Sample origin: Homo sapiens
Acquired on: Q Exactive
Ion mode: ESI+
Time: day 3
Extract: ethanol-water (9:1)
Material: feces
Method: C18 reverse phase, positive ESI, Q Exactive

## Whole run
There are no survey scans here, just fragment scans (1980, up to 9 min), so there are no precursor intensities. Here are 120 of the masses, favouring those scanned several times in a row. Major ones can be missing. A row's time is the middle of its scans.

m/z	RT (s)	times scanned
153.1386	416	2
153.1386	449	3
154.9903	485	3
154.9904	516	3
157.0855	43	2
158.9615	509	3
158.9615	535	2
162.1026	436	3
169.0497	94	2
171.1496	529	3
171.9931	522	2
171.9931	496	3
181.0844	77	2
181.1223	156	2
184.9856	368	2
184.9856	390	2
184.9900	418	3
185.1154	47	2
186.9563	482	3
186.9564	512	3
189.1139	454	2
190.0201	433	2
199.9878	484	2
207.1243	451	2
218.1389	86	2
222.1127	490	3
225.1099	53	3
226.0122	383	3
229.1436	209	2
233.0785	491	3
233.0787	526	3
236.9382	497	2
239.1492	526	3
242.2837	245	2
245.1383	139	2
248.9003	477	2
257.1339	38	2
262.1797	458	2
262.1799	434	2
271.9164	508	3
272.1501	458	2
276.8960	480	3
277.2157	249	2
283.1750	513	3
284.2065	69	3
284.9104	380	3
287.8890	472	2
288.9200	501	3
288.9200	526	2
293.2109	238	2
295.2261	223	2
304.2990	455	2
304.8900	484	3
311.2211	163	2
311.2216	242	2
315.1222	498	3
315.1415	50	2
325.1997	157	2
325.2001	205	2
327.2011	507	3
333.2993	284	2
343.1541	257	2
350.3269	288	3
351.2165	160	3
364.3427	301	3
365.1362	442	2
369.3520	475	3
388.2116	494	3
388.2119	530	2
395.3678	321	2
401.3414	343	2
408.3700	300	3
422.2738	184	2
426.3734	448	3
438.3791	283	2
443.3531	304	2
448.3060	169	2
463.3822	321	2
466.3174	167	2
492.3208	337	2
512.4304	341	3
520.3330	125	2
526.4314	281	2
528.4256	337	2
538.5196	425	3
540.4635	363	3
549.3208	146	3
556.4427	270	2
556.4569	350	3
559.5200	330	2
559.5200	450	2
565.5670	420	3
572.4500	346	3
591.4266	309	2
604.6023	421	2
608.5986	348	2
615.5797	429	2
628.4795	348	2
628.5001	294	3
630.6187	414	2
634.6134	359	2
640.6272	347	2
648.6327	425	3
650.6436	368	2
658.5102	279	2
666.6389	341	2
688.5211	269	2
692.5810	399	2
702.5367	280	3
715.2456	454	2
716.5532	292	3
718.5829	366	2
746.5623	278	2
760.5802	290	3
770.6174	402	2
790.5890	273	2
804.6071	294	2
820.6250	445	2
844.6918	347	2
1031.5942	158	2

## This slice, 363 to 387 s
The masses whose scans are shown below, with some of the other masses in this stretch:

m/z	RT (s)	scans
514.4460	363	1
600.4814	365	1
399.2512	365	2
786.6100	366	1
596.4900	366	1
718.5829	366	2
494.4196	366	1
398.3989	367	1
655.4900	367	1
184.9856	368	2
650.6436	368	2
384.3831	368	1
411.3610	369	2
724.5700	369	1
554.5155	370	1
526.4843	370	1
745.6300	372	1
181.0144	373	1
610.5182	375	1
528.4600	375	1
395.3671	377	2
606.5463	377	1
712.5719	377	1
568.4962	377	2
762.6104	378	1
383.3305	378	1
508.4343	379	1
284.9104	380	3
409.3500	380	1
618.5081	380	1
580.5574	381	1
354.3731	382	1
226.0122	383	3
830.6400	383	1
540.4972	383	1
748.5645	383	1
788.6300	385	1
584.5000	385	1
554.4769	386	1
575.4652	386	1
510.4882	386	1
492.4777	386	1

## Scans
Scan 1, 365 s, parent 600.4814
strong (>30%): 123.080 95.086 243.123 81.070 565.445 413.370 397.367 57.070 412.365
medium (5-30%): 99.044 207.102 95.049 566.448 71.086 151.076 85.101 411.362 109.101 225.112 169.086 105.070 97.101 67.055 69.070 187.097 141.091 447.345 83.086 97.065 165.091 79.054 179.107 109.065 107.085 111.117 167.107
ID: C34H66NO7+; most likely C34H62O7 as [M+NH4]+. No structure assigned. (p = 0.91). Likely class: Glycerolipids.
Fragment ions: 565.445 C34H61O6+ loss of H2O + NH3; 397.367 C25H49O3+; 243.123 C12H19O5+; 225.112 C12H17O4+; 207.102 C12H15O3+; 187.097 C9H15O4+; 179.107 C11H15O2+; 169.086 C9H13O3+; 167.107 C10H15O2+; 165.091 C10H13O2+; 151.076 C9H11O2+; 141.091 C8H13O2+; 123.080 C8H11O+; 111.117 C8H15+; 109.101 C8H13+; 109.065 C7H9O+; 107.085 C8H11+; 105.070 C8H9+; 99.044 C5H7O2+; 97.101 C7H13+; 97.065 C6H9O+; 95.086 C7H11+; 95.049 C6H7O+; 85.101 C6H13+; 83.086 C6H11+; 81.070 C6H9+; 79.054 C6H7+; 71.086 C5H11+; 69.070 C5H9+; 67.055 C5H7+; 57.070 C4H9+

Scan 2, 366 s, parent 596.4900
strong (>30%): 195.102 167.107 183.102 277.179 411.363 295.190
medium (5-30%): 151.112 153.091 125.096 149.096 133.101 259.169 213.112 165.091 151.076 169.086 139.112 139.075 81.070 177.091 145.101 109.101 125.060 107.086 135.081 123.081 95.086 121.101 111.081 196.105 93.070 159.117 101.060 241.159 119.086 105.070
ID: C35H66NO6+; most likely C35H62O6 as [M+NH4]+. No structure assigned. (p = 0.95).
Fragment ions: 295.190 C17H27O4+; 277.179 C17H25O3+; 259.169 C17H23O2+; 241.159 C17H21O+; 213.112 C11H17O4+; 195.102 C11H15O3+; 183.102 C10H15O3+; 177.091 C11H13O2+; 169.086 C9H13O3+; 167.107 C10H15O2+; 165.091 C10H13O2+; 159.117 C12H15+; 153.091 C9H13O2+; 151.112 C10H15O+; 151.076 C9H11O2+; 149.096 C10H13O+; 145.101 C11H13+; 139.112 C9H15O+; 139.075 C8H11O2+; 135.081 C9H11O+; 133.101 C10H13+; 125.096 C8H13O+; 125.060 C7H9O2+; 123.081 C8H11O+; 121.101 C9H13+; 119.086 C9H11+; 111.081 C7H11O+; 109.101 C8H13+; 107.086 C8H11+; 105.070 C8H9+; 101.060 C5H9O2+; 95.086 C7H11+; 93.070 C7H9+; 81.070 C6H9+

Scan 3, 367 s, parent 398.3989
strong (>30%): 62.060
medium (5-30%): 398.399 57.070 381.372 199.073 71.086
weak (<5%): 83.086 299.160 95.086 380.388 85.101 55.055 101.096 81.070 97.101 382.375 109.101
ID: N-acylethanolamine; NAE 23:0; C25H51NO2; [M+H]+. The spectrum gives chain length, not branching or attachment site.
Fragment ions: 398.399 C25H52NO2+ (precursor); 381.372 C25H49O2+ loss of NH3; 71.086 C5H11+; 62.060 C2H8NO+; 57.070 C4H9+

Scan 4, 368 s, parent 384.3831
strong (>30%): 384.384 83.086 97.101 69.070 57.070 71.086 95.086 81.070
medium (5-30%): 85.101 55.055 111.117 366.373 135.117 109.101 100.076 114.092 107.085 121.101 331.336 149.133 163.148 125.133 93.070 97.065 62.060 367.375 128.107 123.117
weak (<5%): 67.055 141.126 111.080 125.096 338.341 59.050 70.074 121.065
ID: Ion formula C24H50NO2+; adduct and structure open. (p = 0.93). Likely class: Fatty Acyls.
Fragment ions: 384.384 C24H50NO2+ (precursor); 366.373 C24H48NO+ loss of H2O; 338.341 C22H44NO+ loss of C2H6O; 331.336 C24H43+ loss of 2 H2O + NH3; 163.148 C12H19+; 149.133 C11H17+; 135.117 C10H15+; 128.107 C7H14NO+; 125.133 C9H17+; 125.096 C8H13O+; 123.117 C9H15+; 121.101 C9H13+; 114.092 C6H12NO+; 111.117 C8H15+; 111.080 C7H11O+; 109.101 C8H13+; 107.085 C8H11+; 100.076 C5H10NO+; 97.101 C7H13+; 97.065 C6H9O+; 95.086 C7H11+; 93.070 C7H9+; 85.101 C6H13+; 83.086 C6H11+; 81.070 C6H9+; 71.086 C5H11+; 69.070 C5H9+; 67.055 C5H7+; 62.060 C2H8NO+; 59.050 C3H7O+; 57.070 C4H9+; 55.055 C4H7+

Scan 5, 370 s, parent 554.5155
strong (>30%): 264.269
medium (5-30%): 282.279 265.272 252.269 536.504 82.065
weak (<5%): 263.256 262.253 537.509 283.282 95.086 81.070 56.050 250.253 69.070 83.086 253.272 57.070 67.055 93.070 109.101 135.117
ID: C34H68NO4+; most likely C34H67NO4 as [M+H]+. No structure assigned. (p = 0.96).
Fragment ions: 536.504 C34H66NO3+ loss of H2O; 282.279 C18H36NO+; 264.269 C18H34N+; 252.269 C17H34N+; 82.065 C5H8N+

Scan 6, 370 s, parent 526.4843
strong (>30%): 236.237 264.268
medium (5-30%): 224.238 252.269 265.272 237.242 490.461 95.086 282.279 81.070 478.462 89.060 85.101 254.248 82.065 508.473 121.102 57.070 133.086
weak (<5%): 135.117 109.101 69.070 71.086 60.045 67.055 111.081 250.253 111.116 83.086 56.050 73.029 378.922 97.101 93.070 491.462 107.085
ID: Ion formula C32H64NO4+; adduct and structure open. (p = 0.93).
Fragment ions: 508.473 C32H62NO3+ loss of H2O; 490.461 C32H60NO2+ loss of 2 H2O; 478.462 C31H60NO2+ loss of CH4O2; 282.279 C18H36NO+; 264.268 C18H34N+; 254.248 C16H32NO+; 252.269 C17H34N+; 236.237 C16H30N+; 224.238 C15H30N+; 135.117 C10H15+; 121.102 C9H13+; 109.101 C8H13+; 95.086 C7H11+; 85.101 C6H13+; 82.065 C5H8N+; 81.070 C6H9+; 71.086 C5H11+; 69.070 C5H9+; 57.070 C4H9+

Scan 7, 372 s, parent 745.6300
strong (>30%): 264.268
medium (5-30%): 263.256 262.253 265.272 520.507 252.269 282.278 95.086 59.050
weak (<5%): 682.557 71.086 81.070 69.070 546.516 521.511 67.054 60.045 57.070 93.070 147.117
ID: C42H85N2O8+; most likely C42H81NO8 as [M+NH4]+. No structure assigned. (p = 0.95).
Fragment ions: 520.507 C34H66NO2+; 282.278 C18H36NO+; 264.268 C18H34N+; 262.253 C18H32N+; 252.269 C17H34N+; 95.086 C7H11+; 71.086 C5H11+; 59.050 C3H7O+

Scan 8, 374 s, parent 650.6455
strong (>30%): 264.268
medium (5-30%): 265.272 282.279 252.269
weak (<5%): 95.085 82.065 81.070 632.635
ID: ceramide; Cer 18:1;O2/24:0; C42H83NO3; [M+H]+.
Fragment ions: 282.279 C18H36NO+; 264.268 C18H34N+; 252.269 C17H34N+

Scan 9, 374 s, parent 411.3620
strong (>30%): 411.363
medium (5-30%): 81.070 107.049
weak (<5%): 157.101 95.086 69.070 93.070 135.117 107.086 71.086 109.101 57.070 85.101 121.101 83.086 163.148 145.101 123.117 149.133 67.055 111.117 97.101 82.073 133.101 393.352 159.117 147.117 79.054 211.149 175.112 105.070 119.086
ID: Ion formula C29H47O+; adduct and structure open. (p = 1.00). Likely class: Steroids and steroid derivatives.
Fragment ions: 411.363 C29H47O+ (precursor); 393.352 C29H45+ loss of H2O; 163.148 C12H19+; 159.117 C12H15+; 157.101 C12H13+; 149.133 C11H17+; 147.117 C11H15+; 145.101 C11H13+; 135.117 C10H15+; 133.101 C10H13+; 123.117 C9H15+; 121.101 C9H13+; 111.117 C8H15+; 109.101 C8H13+; 107.086 C8H11+; 107.049 C7H7O+; 97.101 C7H13+; 95.086 C7H11+; 93.070 C7H9+; 85.101 C6H13+; 83.086 C6H11+; 81.070 C6H9+; 79.054 C6H7+; 71.086 C5H11+; 69.070 C5H9+; 67.055 C5H7+; 57.070 C4H9+

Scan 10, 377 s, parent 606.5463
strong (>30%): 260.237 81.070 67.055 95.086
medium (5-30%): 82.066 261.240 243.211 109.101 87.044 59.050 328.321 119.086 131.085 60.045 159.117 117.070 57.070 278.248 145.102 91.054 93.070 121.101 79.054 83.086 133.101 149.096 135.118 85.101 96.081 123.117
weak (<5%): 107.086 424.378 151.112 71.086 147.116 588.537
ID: Tentative composition C38H72NO4+. (p = 0.79).
Fragment ions: 588.537 C38H70NO3+ loss of H2O; 424.378 C26H50NO3+; 328.321 C20H42NO2+; 278.248 C18H32NO+; 260.237 C18H30N+; 243.211 C18H27+; 159.117 C12H15+; 151.112 C10H15O+; 149.096 C10H13O+; 147.116 C11H15+; 145.102 C11H13+; 135.118 C10H15+; 133.101 C10H13+; 131.085 C10H11+; 123.117 C9H15+; 121.101 C9H13+; 119.086 C9H11+; 117.070 C9H9+; 109.101 C8H13+; 107.086 C8H11+; 96.081 C6H10N+; 95.086 C7H11+; 93.070 C7H9+; 91.054 C7H7+; 87.044 C4H7O2+; 85.101 C6H13+; 83.086 C6H11+; 82.066 C5H8N+; 81.070 C6H9+; 79.054 C6H7+; 71.086 C5H11+; 67.055 C5H7+; 60.045 C2H6NO+; 59.050 C3H7O+; 57.070 C4H9+

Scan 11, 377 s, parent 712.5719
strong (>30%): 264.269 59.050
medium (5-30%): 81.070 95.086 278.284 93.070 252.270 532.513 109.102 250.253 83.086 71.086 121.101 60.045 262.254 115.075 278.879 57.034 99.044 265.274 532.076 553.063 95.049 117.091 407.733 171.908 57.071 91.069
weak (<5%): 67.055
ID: Lipid: HexCer 18:1;O2/17:1 (C41H77NO8, [M+H]+). Double-bond positions are not determined.
Fragment ions: 532.513 C35H66NO2+; 278.284 C19H36N+; 264.269 C18H34N+; 262.254 C18H32N+; 252.270 C17H34N+; 250.253 C17H32N+; 121.101 C9H13+; 117.091 C6H13O2+; 115.075 C6H11O2+; 109.102 C8H13+; 99.044 C5H7O2+; 95.086 C7H11+; 95.049 C6H7O+; 93.070 C7H9+; 83.086 C6H11+; 81.070 C6H9+; 71.086 C5H11+; 67.055 C5H7+; 60.045 C2H6NO+; 59.050 C3H7O+; 57.071 C4H9+; 57.034 C3H5O+

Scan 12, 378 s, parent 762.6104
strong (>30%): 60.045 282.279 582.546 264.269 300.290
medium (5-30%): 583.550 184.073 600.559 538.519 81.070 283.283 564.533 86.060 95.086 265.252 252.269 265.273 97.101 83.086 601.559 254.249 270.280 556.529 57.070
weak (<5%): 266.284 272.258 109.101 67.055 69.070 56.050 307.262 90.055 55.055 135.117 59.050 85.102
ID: C42H84NO10+; most likely C42H83NO10 as [M+H]+. No structure assigned. (p = 0.99).
Fragment ions: 601.559 C40H73O3+; 600.559 C36H74NO5+; 582.546 C36H72NO4+; 564.533 C36H70NO3+; 556.529 C34H70NO4+; 538.519 C34H68NO3+; 300.290 C18H38NO2+; 282.279 C18H36NO+; 272.258 C16H34NO2+; 270.280 C17H36NO+; 266.284 C18H36N+; 265.252 C18H33O+; 264.269 C18H34N+; 254.249 C16H32NO+; 252.269 C17H34N+; 97.101 C7H13+; 95.086 C7H11+; 86.060 C4H8NO+; 83.086 C6H11+; 81.070 C6H9+; 60.045 C2H6NO+; 57.070 C4H9+

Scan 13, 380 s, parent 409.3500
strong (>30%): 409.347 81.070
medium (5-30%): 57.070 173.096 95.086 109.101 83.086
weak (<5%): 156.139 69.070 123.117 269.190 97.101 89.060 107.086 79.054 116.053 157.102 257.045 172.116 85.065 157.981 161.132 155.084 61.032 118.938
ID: Low-mass fragments fit 161.132 C12H17+, 157.102 C12H13+, 123.117 C9H15+, 109.101 C8H13+, 107.086 C8H11+, 97.101 C7H13+, 95.086 C7H11+, 89.060 C4H9O2+, 85.065 C5H9O+, 83.086 C6H11+, 81.070 C6H9+, 79.054 C6H7+, 69.070 C5H9+, 57.070 C4H9+. Formula: undetermined. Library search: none.

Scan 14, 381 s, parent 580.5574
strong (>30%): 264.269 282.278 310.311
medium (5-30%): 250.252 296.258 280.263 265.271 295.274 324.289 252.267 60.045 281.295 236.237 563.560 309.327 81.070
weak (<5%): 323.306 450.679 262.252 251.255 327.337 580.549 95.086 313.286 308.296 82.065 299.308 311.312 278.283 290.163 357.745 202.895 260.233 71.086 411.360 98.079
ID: Low-mass fragments fit 81.070 C6H9+, 60.045 C2H6NO+. Formula: undetermined. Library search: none.

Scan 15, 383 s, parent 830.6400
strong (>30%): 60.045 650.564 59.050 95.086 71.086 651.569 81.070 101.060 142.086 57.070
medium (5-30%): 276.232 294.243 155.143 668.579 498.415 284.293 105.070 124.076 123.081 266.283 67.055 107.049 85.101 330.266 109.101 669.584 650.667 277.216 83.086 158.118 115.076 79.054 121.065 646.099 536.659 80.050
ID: Low-mass fragments fit 109.101 C8H13+, 105.070 C8H9+, 95.086 C7H11+, 85.101 C6H13+, 83.086 C6H11+, 81.070 C6H9+, 80.050 C5H6N+, 79.054 C6H7+, 71.086 C5H11+, 67.055 C5H7+, 60.045 C2H6NO+, 59.050 C3H7O+, 57.070 C4H9+. Formula: undetermined. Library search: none.

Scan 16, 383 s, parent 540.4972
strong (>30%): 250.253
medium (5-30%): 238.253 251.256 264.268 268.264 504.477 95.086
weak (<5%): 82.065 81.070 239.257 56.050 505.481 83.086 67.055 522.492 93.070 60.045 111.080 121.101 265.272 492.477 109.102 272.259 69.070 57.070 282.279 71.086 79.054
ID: Ion formula C33H66NO4+; adduct and structure open. (p = 1.00).
Fragment ions: 504.477 C33H62NO2+ loss of 2 H2O; 268.264 C17H34NO+; 264.268 C18H34N+; 250.253 C17H32N+; 238.253 C16H32N+; 95.086 C7H11+; 82.065 C5H8N+; 81.070 C6H9+

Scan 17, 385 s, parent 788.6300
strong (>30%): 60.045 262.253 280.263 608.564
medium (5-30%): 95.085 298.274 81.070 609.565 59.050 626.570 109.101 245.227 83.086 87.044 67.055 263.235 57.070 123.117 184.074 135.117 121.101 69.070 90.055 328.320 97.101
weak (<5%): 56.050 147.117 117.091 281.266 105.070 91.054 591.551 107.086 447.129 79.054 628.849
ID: C44H86NO10+; most likely C44H85NO10 as [M+H]+. No structure assigned. (p = 0.93). Likely class: Fatty Acyls.
Fragment ions: 626.570 C38H76NO5+; 609.565 C42H73O2+; 608.564 C38H74NO4+; 591.551 C42H71O+; 328.320 C20H42NO2+; 298.274 C18H36NO2+; 280.263 C18H34NO+; 262.253 C18H32N+; 245.227 C18H29+; 147.117 C11H15+; 135.117 C10H15+; 123.117 C9H15+; 121.101 C9H13+; 117.091 C6H13O2+; 109.101 C8H13+; 107.086 C8H11+; 105.070 C8H9+; 97.101 C7H13+; 95.085 C7H11+; 91.054 C7H7+; 90.055 C3H8NO2+; 87.044 C4H7O2+; 83.086 C6H11+; 81.070 C6H9+; 79.054 C6H7+; 69.070 C5H9+; 67.055 C5H7+; 60.045 C2H6NO+; 59.050 C3H7O+; 57.070 C4H9+; 56.050 C3H6N+

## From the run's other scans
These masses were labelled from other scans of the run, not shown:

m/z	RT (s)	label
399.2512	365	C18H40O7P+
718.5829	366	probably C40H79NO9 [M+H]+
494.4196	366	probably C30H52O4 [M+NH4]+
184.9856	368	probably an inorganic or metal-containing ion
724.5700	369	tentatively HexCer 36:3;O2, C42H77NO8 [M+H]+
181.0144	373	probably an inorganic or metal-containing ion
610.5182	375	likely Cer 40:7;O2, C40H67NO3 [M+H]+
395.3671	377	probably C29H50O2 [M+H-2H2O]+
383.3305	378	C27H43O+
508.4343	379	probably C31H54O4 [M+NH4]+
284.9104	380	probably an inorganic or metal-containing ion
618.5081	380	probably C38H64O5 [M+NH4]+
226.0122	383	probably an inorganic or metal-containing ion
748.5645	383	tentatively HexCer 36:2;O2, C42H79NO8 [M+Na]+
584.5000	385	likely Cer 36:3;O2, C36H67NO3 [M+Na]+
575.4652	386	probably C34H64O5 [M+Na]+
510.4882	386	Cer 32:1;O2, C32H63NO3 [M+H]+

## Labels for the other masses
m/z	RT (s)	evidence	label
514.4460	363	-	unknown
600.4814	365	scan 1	probably C34H62O7 [M+NH4]+
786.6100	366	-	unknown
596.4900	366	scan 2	probably C35H62O6 [M+NH4]+
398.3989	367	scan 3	NAE 23:0, C25H51NO2 [M+H]+
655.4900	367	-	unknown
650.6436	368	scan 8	Cer 18:1;O2/24:0, C42H83NO3 [M+H]+
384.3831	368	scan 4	C24H50NO2+
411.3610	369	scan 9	C29H47O+
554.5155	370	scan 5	probably C34H67NO4 [M+H]+
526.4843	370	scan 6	C32H64NO4+
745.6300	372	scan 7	probably C42H81NO8 [M+NH4]+
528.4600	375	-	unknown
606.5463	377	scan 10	tentatively C38H72NO4+
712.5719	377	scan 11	HexCer 18:1;O2/17:1, C41H77NO8 [M+H]+
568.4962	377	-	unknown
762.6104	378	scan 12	probably C42H83NO10 [M+H]+
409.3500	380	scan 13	unknown
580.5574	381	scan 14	unknown
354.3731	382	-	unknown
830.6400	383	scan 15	unknown
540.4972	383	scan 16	C33H66NO4+
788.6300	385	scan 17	probably C44H85NO10 [M+H]+
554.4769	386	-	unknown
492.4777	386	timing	probably [M+H-H2O]+ of the molecule that gives 510.4882 (Cer 32:1;O2)

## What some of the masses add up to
- At 386 s, 2 masses probably come from one molecule, Cer 32:1;O2 (C32H63NO3): 510.4882 [M+H]+ and 492.4777 [M+H-H2O]+.